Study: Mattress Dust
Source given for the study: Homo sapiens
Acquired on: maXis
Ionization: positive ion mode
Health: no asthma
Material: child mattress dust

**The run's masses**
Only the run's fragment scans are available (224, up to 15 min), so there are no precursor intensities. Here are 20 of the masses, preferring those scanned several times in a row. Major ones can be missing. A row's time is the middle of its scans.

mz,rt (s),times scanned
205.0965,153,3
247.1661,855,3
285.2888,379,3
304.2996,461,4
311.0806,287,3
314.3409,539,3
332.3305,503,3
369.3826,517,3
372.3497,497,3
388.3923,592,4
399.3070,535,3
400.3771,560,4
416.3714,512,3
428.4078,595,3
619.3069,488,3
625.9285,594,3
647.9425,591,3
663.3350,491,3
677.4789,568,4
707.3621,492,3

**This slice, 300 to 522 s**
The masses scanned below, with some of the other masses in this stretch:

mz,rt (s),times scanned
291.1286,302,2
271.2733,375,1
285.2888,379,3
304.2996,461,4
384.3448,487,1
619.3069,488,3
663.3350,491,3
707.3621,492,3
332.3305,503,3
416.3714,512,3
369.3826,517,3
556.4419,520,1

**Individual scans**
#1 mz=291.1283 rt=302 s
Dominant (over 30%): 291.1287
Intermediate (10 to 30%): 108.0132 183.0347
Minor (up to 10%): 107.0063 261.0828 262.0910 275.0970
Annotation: C20H20P+; most likely C20H20P as [M]+. No structure assigned. Estimated probability 0.86. Class: Benzene and substituted derivatives.
Fragment ions:
- 107.0063 C6H4P+ (loss of C14H16)
- 183.0347 C12H8P+ (loss of C8H12)
- 261.0828 C18H14P+ (loss of C2H6)
- 275.0970 C19H16P+ (loss of CH4)
- 291.1287 C20H20P+ (precursor)
Candidates for C20H20P [M]+, with the chance of each:
- Ethyltriphenylphosphonium, CC[P+](c1ccccc1)(c1ccccc1)c1ccccc1: 0.32
- other: 0.68

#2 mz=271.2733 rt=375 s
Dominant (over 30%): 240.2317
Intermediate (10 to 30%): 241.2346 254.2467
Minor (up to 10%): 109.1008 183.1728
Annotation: C16H35N2O+; most likely C16H34N2O as [M+H]+. No structure assigned. Estimated probability 1.00.
Fragment ions:
- 109.1008 C8H13+
- 183.1728 C12H23O+ (loss of C4H12N2)
- 240.2317 C15H30NO+ (loss of CH5N)
- 254.2467 C16H32NO+ (loss of NH3)

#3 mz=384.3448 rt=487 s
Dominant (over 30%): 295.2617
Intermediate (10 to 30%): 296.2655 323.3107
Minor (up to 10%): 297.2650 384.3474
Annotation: Ion formula C23H46NO3+; adduct and structure open. Estimated probability 0.95.
Fragment ions:
- 295.2617 C19H35O2+ (loss of C4H11NO)
- 384.3474 C23H46NO3+ (precursor)

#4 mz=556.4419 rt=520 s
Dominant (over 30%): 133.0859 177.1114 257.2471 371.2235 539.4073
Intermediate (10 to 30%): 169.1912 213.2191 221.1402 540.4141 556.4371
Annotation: Ion formula C28H62NO9+; adduct and structure open. Estimated probability 0.98. Class: Organooxygen compounds.
Fragment ions:
- 133.0859 C6H13O3+
- 177.1114 C8H17O4+
- 213.2191 C14H29O+
- 257.2471 C16H33O2+
- 371.2235 C16H35O9+ (loss of C12H27N)
- 540.4141 C27H58NO9+ (loss of CH4)
- 556.4371 C28H62NO9+ (precursor)

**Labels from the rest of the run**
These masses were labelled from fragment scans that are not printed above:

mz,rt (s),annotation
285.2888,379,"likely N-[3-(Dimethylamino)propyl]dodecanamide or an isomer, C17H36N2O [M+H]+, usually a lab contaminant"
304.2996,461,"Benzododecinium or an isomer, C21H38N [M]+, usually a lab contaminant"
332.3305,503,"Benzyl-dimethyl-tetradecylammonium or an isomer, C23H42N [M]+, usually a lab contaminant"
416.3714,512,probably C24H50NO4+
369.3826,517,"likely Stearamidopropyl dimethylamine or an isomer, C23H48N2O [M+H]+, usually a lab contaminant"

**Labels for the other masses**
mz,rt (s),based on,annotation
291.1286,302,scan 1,probably C20H20P [M]+
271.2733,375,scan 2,probably C16H34N2O [M+H]+
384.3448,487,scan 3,C23H46NO3+
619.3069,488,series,"likely an ethoxylated polymer, in a series 44.026 Da apart in neutral mass"
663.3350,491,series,"likely an ethoxylated polymer, in a series 44.026 Da apart in neutral mass"
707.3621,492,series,"likely an ethoxylated polymer, in a series 44.026 Da apart in neutral mass"
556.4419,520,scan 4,C28H62NO9+